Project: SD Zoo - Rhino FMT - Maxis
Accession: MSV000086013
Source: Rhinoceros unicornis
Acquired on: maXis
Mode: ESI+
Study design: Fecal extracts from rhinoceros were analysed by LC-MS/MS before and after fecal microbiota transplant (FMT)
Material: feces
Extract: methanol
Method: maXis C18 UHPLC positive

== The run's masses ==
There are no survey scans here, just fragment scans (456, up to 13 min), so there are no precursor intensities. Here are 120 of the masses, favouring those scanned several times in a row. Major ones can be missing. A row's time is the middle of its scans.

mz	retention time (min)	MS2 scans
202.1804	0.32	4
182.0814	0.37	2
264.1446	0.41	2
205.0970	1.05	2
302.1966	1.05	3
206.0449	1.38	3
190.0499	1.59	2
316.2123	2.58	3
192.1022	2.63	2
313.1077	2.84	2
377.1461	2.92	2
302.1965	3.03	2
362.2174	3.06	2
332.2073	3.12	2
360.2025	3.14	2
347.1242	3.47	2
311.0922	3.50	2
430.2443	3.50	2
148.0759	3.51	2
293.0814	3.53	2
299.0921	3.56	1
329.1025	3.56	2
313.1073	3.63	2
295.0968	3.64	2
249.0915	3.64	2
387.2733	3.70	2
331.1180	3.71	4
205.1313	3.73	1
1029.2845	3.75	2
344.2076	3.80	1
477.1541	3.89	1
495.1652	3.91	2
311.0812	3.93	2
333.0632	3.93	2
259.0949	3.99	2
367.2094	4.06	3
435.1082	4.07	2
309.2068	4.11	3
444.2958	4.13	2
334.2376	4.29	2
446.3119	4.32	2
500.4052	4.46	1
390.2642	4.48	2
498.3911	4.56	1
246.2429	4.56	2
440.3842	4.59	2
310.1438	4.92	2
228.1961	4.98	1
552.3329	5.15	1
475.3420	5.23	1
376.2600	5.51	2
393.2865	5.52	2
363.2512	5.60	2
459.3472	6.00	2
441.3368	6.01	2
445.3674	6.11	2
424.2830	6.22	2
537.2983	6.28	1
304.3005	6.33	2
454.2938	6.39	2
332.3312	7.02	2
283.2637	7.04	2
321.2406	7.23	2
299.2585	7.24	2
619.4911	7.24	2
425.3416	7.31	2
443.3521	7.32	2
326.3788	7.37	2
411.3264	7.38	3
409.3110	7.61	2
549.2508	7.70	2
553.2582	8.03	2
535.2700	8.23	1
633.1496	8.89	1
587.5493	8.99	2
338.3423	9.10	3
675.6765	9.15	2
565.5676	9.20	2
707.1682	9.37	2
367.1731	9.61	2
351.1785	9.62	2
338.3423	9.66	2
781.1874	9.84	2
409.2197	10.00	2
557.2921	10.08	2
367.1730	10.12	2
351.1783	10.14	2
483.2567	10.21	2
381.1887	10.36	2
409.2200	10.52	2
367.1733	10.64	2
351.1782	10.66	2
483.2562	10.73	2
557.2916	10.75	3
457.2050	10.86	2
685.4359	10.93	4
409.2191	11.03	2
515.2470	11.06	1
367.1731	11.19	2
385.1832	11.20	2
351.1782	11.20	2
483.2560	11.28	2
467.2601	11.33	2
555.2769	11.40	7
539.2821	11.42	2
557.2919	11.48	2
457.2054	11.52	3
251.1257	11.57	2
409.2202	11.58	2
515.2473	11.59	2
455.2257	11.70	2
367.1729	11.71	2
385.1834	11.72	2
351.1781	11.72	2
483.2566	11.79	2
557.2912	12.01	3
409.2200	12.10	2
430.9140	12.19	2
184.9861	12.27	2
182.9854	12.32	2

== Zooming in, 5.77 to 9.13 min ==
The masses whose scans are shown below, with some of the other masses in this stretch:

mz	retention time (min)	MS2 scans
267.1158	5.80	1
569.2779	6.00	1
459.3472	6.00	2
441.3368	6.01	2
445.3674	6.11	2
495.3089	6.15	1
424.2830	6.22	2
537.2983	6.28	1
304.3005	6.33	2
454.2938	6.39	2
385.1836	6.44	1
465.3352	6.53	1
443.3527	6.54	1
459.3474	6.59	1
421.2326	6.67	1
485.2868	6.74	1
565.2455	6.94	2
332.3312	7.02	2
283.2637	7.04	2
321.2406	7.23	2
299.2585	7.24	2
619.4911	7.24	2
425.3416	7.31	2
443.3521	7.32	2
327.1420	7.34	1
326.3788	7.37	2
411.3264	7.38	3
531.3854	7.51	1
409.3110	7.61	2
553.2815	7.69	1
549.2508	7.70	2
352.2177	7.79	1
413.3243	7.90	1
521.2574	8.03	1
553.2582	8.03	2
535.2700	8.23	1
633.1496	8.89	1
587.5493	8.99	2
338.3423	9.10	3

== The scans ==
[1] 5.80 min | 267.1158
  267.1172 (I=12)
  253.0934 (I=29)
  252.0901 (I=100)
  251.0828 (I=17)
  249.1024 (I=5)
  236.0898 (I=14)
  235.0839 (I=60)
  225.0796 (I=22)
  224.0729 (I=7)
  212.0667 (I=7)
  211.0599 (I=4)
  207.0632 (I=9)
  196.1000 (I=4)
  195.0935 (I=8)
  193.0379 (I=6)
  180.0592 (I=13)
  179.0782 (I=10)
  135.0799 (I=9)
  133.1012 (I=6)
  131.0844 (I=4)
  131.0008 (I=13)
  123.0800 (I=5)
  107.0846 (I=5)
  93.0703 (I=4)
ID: Reads as metal adduct ion.

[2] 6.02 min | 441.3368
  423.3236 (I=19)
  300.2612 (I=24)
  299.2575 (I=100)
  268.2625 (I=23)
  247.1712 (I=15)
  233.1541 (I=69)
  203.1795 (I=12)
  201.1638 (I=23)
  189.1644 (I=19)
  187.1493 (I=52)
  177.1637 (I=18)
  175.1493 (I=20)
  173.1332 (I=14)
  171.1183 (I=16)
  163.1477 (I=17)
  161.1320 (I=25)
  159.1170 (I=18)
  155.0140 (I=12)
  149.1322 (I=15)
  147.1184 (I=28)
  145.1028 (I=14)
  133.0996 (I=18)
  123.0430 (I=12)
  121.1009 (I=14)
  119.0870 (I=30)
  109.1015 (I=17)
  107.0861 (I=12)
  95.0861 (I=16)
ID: Ion formula C29H45O3+; adduct and structure open.
Ranked candidates for C29H44O3 [M+H]+: Akebonic Acid, C=C1CCC2(C(=O)O)CCC3(C)C(=CCC4C5(C)CCC(O)C(C)(C)C5CCC43C)C2C1, p=0.12 | none of these, p=0.88
Assigned peaks: 247.1712: C16H23O2+ | 233.1541: C15H21O2+ | 203.1795: C15H23+ | 201.1638: C15H21+ | 189.1644: C14H21+ | 187.1493: C14H19+ | 177.1637: C13H21+ | 175.1493: C13H19+ | 173.1332: C13H17+ | 171.1183: C13H15+ | 159.1170: C12H15+ | 149.1322: C11H17+ | 147.1184: C11H15+ | 145.1028: C11H13+ | 121.1009: C9H13+ | 119.0870: C9H11+ | 109.1015: C8H13+ | 107.0861: C8H11+ | 95.0861: C7H11+

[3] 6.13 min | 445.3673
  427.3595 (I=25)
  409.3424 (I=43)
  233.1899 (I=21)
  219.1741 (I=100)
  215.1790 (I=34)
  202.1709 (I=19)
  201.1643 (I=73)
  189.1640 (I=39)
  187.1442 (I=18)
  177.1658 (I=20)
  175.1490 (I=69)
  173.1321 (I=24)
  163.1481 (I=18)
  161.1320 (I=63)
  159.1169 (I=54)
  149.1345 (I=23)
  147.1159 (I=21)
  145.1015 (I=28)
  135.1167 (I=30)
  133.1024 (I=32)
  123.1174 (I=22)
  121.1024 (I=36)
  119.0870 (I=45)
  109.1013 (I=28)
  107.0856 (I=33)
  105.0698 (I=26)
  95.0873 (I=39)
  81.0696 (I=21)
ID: C29H49O3+; most likely C29H48O3 as [M+H]+. No structure assigned.
Assigned peaks: 427.3595: C29H47O2+ loss of H2O | 233.1899: C16H25O+ | 219.1741: C15H23O+ | 201.1643: C15H21+ | 189.1640: C14H21+ | 175.1490: C13H19+ | 163.1481: C12H19+ | 159.1169: C12H15+ | 145.1015: C11H13+ | 135.1167: C10H15+ | 133.1024: C10H13+ | 123.1174: C9H15+ | 121.1024: C9H13+ | 119.0870: C9H11+ | 109.1013: C8H13+ | 107.0856: C8H11+ | 105.0698: C8H9+ | 81.0696: C6H9+

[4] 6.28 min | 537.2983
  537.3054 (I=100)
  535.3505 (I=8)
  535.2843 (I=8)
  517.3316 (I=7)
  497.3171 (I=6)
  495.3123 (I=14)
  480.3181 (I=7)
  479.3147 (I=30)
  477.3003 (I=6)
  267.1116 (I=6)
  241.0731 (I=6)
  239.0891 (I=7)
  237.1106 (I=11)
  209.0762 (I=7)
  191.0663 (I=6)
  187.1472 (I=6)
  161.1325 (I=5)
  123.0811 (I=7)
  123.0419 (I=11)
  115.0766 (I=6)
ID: Fragments with one fitting formula: 161.1325 C12H17+, 115.0766 C6H11O2+. No formula scored well. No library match.

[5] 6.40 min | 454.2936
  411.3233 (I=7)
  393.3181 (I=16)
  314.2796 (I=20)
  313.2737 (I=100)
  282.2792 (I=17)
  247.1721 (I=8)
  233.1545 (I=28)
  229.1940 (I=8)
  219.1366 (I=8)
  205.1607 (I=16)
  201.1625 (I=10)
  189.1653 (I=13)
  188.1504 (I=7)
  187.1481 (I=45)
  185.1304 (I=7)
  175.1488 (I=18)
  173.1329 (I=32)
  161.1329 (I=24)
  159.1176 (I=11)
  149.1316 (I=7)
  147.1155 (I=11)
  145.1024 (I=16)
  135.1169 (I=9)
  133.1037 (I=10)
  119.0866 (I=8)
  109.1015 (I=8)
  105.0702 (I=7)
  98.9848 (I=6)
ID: lysophosphatidylethanolamine; LPE 16:0; C21H44NO7P; [M+H]+.
Assigned peaks: 313.2737: C19H37O3+ | 282.2792: C18H36NO+ | 233.1545: C15H21O2+ | 205.1607: C14H21O+ | 189.1653: C14H21+ | 187.1481: C14H19+ | 175.1488: C13H19+ | 173.1329: C13H17+ | 161.1329: C12H17+ | 159.1176: C12H15+ | 145.1024: C11H13+ | 135.1169: C10H15+ | 119.0866: C9H11+ | 109.1015: C8H13+ | 105.0702: C8H9+ | 98.9848: H4O4P+

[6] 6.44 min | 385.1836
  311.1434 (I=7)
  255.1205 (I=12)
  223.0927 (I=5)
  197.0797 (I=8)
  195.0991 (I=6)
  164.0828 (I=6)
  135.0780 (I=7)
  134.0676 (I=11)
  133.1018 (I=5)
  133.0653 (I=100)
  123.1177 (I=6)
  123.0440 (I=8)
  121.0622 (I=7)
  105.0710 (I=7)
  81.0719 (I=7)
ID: Fragments with one fitting formula: 133.1018 C10H13+, 123.1177 C9H15+, 105.0710 C8H9+. No formula scored well. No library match.

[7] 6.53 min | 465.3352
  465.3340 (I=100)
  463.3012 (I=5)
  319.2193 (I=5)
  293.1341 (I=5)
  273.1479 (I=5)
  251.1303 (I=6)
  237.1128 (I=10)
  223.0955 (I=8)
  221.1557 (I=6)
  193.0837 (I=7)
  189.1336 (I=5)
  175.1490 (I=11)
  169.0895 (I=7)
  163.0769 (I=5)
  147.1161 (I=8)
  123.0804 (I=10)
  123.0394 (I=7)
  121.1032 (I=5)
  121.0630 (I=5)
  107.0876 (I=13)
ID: Ion formula probably C29H46NaO3+.

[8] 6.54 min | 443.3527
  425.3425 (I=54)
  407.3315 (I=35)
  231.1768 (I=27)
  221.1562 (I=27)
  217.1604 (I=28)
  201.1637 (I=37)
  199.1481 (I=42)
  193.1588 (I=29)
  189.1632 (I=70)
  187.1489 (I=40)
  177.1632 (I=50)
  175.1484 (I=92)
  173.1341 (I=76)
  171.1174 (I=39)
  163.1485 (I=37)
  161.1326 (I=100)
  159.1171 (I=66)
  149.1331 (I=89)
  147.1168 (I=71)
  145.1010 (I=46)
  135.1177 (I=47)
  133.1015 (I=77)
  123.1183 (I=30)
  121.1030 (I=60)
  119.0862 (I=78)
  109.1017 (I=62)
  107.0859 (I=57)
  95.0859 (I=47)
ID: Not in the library, but it fragments like a known compound (C=C(C)C1CCC2(C(=O)O)CCC3(C)C(CCC4C5(C)CCC(=O)C(C)(C)C5C(O)CC43C)C12) offset by -27.9949 = -CO. 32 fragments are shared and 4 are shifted. Likely C29H46O3, observed as [M+H]+. The formula is firmer than the structure.
Assigned peaks: 425.3425: C29H45O2+ loss of H2O | 407.3315: C29H43O+ loss of 2 H2O | 231.1768: C16H23O+ | 217.1604: C15H21O+ | 201.1637: C15H21+ | 199.1481: C15H19+ | 193.1588: C13H21O+ | 187.1489: C14H19+ | 175.1484: C13H19+ | 173.1341: C13H17+ | 171.1174: C13H15+ | 163.1485: C12H19+ | 161.1326: C12H17+ | 159.1171: C12H15+ | 149.1331: C11H17+ | 147.1168: C11H15+ | 145.1010: C11H13+ | 135.1177: C10H15+ | 133.1015: C10H13+ | 123.1183: C9H15+ | 119.0862: C9H11+ | 109.1017: C8H13+ | 107.0859: C8H11+ | 95.0859: C7H11+

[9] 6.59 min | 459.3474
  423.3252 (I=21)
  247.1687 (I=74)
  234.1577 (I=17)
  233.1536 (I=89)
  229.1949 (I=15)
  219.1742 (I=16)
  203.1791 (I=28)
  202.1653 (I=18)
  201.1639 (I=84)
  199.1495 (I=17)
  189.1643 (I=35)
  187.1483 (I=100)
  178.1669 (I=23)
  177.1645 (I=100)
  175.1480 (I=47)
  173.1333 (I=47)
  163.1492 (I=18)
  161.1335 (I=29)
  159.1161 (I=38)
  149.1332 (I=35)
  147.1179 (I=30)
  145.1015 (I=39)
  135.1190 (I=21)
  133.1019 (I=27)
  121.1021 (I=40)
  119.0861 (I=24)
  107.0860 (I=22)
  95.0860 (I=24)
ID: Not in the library, but it fragments like ilexgeninA (CC1CCC2(C(=O)O)CCC3(C)C(=CCC4C5(C)CCC(O)C(C)(C(=O)O)C5CCC43C)C2C1(C)O) offset by -43.9898 = -CO2. (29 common, 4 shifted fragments) Formula C29H46O4, [M+H]+. Treat the relationship as a lead only.
Assigned peaks: 423.3252: C29H43O2+ loss of 2 H2O | 219.1742: C15H23O+ | 203.1791: C15H23+ | 201.1639: C15H21+ | 199.1495: C15H19+ | 189.1643: C14H21+ | 187.1483: C14H19+ | 177.1645: C13H21+ | 175.1480: C13H19+ | 173.1333: C13H17+ | 163.1492: C12H19+ | 161.1335: C12H17+ | 149.1332: C11H17+ | 147.1179: C11H15+ | 145.1015: C11H13+ | 133.1019: C10H13+ | 121.1021: C9H13+ | 119.0861: C9H11+ | 107.0860: C8H11+ | 95.0860: C7H11+

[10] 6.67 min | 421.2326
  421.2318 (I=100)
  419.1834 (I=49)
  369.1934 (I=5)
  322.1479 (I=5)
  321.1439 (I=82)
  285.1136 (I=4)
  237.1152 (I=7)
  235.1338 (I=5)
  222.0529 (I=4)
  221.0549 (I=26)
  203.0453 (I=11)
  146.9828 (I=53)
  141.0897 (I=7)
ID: C18H39NaO7P+; most likely C18H39O7P as [M+Na]+. No structure assigned.
Ranked candidates for C18H39O7P [M+Na]+: Tri(butoxyethyl)phosphate, CCCCOCCOP(=O)(OCCOCCCC)OCCOCCCC, p=0.16 | none of these, p=0.84
Assigned peaks: 421.2318: precursor | 321.1439: C12H27NaO6P+ | 221.0549: C6H15NaO5P+ | 203.0453: C6H13NaO4P+ | 146.9828: C2H5NaO4P+ | 141.0897: C6H14NaO2+

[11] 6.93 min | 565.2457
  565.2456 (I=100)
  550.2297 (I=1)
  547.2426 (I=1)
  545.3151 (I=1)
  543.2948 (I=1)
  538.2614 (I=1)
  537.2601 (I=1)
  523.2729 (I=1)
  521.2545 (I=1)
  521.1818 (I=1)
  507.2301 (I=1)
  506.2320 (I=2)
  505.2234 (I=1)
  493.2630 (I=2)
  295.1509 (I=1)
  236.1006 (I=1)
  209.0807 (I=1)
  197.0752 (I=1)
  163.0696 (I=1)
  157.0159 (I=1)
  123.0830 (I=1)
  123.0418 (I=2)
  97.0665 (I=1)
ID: Ion formula probably C33H33N4O5+.

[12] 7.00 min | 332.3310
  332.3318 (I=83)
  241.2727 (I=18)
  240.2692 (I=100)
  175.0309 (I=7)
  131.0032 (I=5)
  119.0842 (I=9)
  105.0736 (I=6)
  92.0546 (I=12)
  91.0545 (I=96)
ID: [M]+ of C23H42N: Benzyl-dimethyl-tetradecylammonium, CCCCCCCCCCCCCC[N+](C)(C)Cc1ccccc1, or an isomer much like it.
Assigned peaks: 332.3318: precursor | 240.2692: C16H34N+ loss of C7H8 | 91.0545: C7H7+

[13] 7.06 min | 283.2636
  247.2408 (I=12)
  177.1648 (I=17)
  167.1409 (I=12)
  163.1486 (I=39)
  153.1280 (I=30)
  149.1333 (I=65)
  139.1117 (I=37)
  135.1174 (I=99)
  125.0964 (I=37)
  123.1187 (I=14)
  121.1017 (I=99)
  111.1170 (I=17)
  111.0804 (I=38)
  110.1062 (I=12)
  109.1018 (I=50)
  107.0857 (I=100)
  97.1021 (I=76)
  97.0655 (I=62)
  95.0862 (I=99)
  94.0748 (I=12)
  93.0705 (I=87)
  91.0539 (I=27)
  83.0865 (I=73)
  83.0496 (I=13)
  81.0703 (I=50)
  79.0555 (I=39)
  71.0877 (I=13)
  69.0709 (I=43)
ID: Ion formula C18H35O2+; adduct and structure open.
Assigned peaks: 153.1280: C10H17O+ | 149.1333: C11H17+ | 139.1117: C9H15O+ | 135.1174: C10H15+ | 125.0964: C8H13O+ | 121.1017: C9H13+ | 111.1170: C8H15+ | 111.0804: C7H11O+ | 109.1018: C8H13+ | 107.0857: C8H11+ | 97.1021: C7H13+ | 97.0655: C6H9O+ | 95.0862: C7H11+ | 93.0705: C7H9+ | 91.0539: C7H7+ | 83.0865: C6H11+ | 83.0496: C5H7O+ | 81.0703: C6H9+ | 79.0555: C6H7+ | 69.0709: C5H9+

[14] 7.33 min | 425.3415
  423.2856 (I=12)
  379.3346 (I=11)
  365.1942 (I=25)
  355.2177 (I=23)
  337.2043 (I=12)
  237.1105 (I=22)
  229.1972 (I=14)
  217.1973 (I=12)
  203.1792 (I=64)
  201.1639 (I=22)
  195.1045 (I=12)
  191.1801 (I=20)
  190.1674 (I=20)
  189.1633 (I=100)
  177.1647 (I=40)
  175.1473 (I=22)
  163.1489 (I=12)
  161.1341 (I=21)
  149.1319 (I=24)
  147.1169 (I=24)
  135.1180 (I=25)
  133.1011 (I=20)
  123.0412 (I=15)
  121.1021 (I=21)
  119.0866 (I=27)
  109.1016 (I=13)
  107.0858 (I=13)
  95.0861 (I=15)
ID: Ion formula C29H45O2+; adduct and structure open.
Assigned peaks: 229.1972: C17H25+ | 217.1973: C16H25+ | 203.1792: C15H23+ | 201.1639: C15H21+ | 191.1801: C14H23+ | 177.1647: C13H21+ | 163.1489: C12H19+ | 161.1341: C12H17+ | 147.1169: C11H15+ | 135.1180: C10H15+ | 133.1011: C10H13+ | 121.1021: C9H13+ | 119.0866: C9H11+ | 109.1016: C8H13+ | 107.0858: C8H11+ | 95.0861: C7H11+

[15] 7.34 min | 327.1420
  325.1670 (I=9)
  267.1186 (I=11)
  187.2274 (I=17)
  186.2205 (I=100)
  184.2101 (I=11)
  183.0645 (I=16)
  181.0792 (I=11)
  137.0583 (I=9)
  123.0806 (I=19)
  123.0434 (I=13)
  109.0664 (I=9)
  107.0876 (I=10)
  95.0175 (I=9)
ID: Ion formula probably C14H24NaO7+. The call may need more than this one scan.

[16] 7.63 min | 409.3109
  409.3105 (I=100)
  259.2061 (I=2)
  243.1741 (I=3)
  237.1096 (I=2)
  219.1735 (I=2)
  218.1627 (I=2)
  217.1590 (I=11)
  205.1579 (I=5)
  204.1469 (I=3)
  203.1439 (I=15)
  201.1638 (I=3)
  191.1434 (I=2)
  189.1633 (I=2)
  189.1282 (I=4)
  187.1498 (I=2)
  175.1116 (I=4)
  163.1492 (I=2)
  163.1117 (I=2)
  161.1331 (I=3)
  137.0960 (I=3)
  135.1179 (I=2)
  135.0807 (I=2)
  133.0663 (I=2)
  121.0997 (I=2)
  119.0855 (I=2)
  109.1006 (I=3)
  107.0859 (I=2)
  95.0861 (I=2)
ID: C28H41O2+; most likely C28H40O2 as [M+H]+. No structure assigned.
Ranked candidates for C28H40O2 [M+H]+: CC1CC(=O)CC2(C)C1CCC1(C)C2CC=C2C3=C(CCC(C)(C)C3=O)CCC21C, p=0.25 | CC1(C)CC(=O)C2=C(C1)C1=CCC3C(C)(CCC4C(C)(C)C(=O)CCC43C)C1CC2, p=0.13 | none of these, p=0.62
Assigned peaks: 409.3105: precursor | 259.2061: C18H27O+ | 243.1741: C17H23O+ | 217.1590: C15H21O+ | 203.1439: C14H19O+ | 201.1638: C15H21+ | 191.1434: C13H19O+ | 189.1282: C13H17O+ | 187.1498: C14H19+ | 175.1116: C12H15O+ | 163.1492: C12H19+ | 163.1117: C11H15O+ | 161.1331: C12H17+ | 137.0960: C9H13O+ | 135.1179: C10H15+ | 135.0807: C9H11O+ | 133.0663: C9H9O+ | 119.0855: C9H11+ | 107.0859: C8H11+ | 95.0861: C7H11+

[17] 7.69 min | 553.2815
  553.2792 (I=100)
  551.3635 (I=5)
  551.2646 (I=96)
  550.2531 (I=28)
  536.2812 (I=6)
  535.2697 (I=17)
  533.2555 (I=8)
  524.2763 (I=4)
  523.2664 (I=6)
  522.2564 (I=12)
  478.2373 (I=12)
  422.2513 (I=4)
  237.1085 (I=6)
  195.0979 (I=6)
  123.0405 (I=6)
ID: Formula C34H34F2N4O ([M+H]+), rings plus double bonds: 19. No structure assigned.
Assigned peaks: 553.2792: precursor | 535.2697: C34H33F2N4+ loss of H2O | 523.2664: C33H33F2N4+ loss of CH2O | 478.2373: C33H30F2N+ loss of CH5N3O | 422.2513: C30H32NO+ | 195.0979: C12H13F2+

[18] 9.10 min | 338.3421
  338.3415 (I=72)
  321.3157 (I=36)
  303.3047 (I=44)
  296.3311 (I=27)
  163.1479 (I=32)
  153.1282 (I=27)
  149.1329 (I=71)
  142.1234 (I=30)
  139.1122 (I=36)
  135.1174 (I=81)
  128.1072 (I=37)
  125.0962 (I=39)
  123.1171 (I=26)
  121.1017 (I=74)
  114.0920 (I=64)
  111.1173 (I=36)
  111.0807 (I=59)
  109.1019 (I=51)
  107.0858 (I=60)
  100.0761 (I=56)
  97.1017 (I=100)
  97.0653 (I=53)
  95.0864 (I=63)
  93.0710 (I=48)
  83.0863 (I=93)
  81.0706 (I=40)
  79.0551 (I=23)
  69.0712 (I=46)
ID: Ion formula C22H44NO+; adduct and structure open.
Assigned peaks: 338.3415: precursor | 321.3157: C22H41O+ loss of NH3 | 303.3047: C22H39+ loss of H2O + NH3 | 296.3311: C20H42N+ loss of C2H2O | 163.1479: C12H19+ | 153.1282: C10H17O+ | 149.1329: C11H17+ | 142.1234: C8H16NO+ | 139.1122: C9H15O+ | 135.1174: C10H15+ | 128.1072: C7H14NO+ | 125.0962: C8H13O+ | 123.1171: C9H15+ | 121.1017: C9H13+ | 114.0920: C6H12NO+ | 111.1173: C8H15+ | 111.0807: C7H11O+ | 109.1019: C8H13+ | 107.0858: C8H11+ | 100.0761: C5H10NO+ | 97.1017: C7H13+ | 97.0653: C6H9O+ | 95.0864: C7H11+ | 93.0710: C7H9+ | 83.0863: C6H11+ | 81.0706: C6H9+ | 79.0551: C6H7+ | 69.0712: C5H9+

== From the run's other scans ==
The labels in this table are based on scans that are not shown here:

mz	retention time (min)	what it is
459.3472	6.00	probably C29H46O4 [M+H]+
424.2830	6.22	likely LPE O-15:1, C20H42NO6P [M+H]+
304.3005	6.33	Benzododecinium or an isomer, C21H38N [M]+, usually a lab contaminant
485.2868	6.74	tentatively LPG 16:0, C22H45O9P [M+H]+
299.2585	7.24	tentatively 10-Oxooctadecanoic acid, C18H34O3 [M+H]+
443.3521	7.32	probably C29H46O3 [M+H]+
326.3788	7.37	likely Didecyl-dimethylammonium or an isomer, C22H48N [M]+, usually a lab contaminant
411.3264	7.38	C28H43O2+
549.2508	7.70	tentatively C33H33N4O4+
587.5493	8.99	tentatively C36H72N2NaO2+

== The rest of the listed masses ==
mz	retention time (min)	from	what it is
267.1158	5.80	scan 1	probably a metal adduct ion
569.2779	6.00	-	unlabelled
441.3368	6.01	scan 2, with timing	probably [M+H-H2O]+ of the molecule that gives 459.3472 (C29H46O4)
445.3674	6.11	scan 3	probably C29H48O3 [M+H]+
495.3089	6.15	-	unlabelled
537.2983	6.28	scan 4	unlabelled
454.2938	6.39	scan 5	LPE 16:0, C21H44NO7P [M+H]+
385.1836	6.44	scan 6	unlabelled
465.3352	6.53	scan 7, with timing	probably [M+Na]+ of the molecule that gives 443.3527 (C29H46O3)
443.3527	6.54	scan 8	probably C29H46O3 [M+H]+
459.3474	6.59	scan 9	probably C29H46O4 [M+H]+
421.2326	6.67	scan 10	probably C18H39O7P [M+Na]+
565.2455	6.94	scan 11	tentatively C33H33N4O5+
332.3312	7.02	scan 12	Benzyl-dimethyl-tetradecylammonium or an isomer, C23H42N [M]+, usually a lab contaminant
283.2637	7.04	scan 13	C18H35O2+
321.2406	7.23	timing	probably [M+Na]+ of the molecule that gives 299.2585 (tentatively 10-Oxooctadecanoic acid)
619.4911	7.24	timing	probably [2M+Na]+ of the molecule that gives 299.2585 (tentatively 10-Oxooctadecanoic acid)
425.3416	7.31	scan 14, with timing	probably [M+H-H2O]+ of the molecule that gives 443.3521 (C29H46O3)
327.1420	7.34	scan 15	tentatively C14H24NaO7+
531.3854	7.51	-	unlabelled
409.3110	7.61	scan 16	probably C28H40O2 [M+H]+
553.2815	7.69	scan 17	probably C34H34F2N4O [M+H]+
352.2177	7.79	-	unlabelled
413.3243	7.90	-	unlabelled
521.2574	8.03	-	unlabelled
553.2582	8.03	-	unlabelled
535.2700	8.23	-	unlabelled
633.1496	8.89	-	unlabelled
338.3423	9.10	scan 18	C22H44NO+

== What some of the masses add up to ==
- At 6.00 min, 2 masses probably come from one molecule, C29H46O4: 459.3472 [M+H]+ and 441.3368 [M+H-H2O]+.
- At 6.54 min, 2 masses probably come from one molecule, C29H46O3: 443.3527 [M+H]+ and 465.3352 [M+Na]+.
- At 7.24 min, 3 masses probably come from one molecule, tentatively 10-Oxooctadecanoic acid (C18H34O3): 299.2585 [M+H]+, 321.2406 [M+Na]+ and 619.4911 [2M+Na]+.
- At 7.32 min, 2 masses probably come from one molecule, C29H46O3: 443.3521 [M+H]+ and 425.3416 [M+H-H2O]+.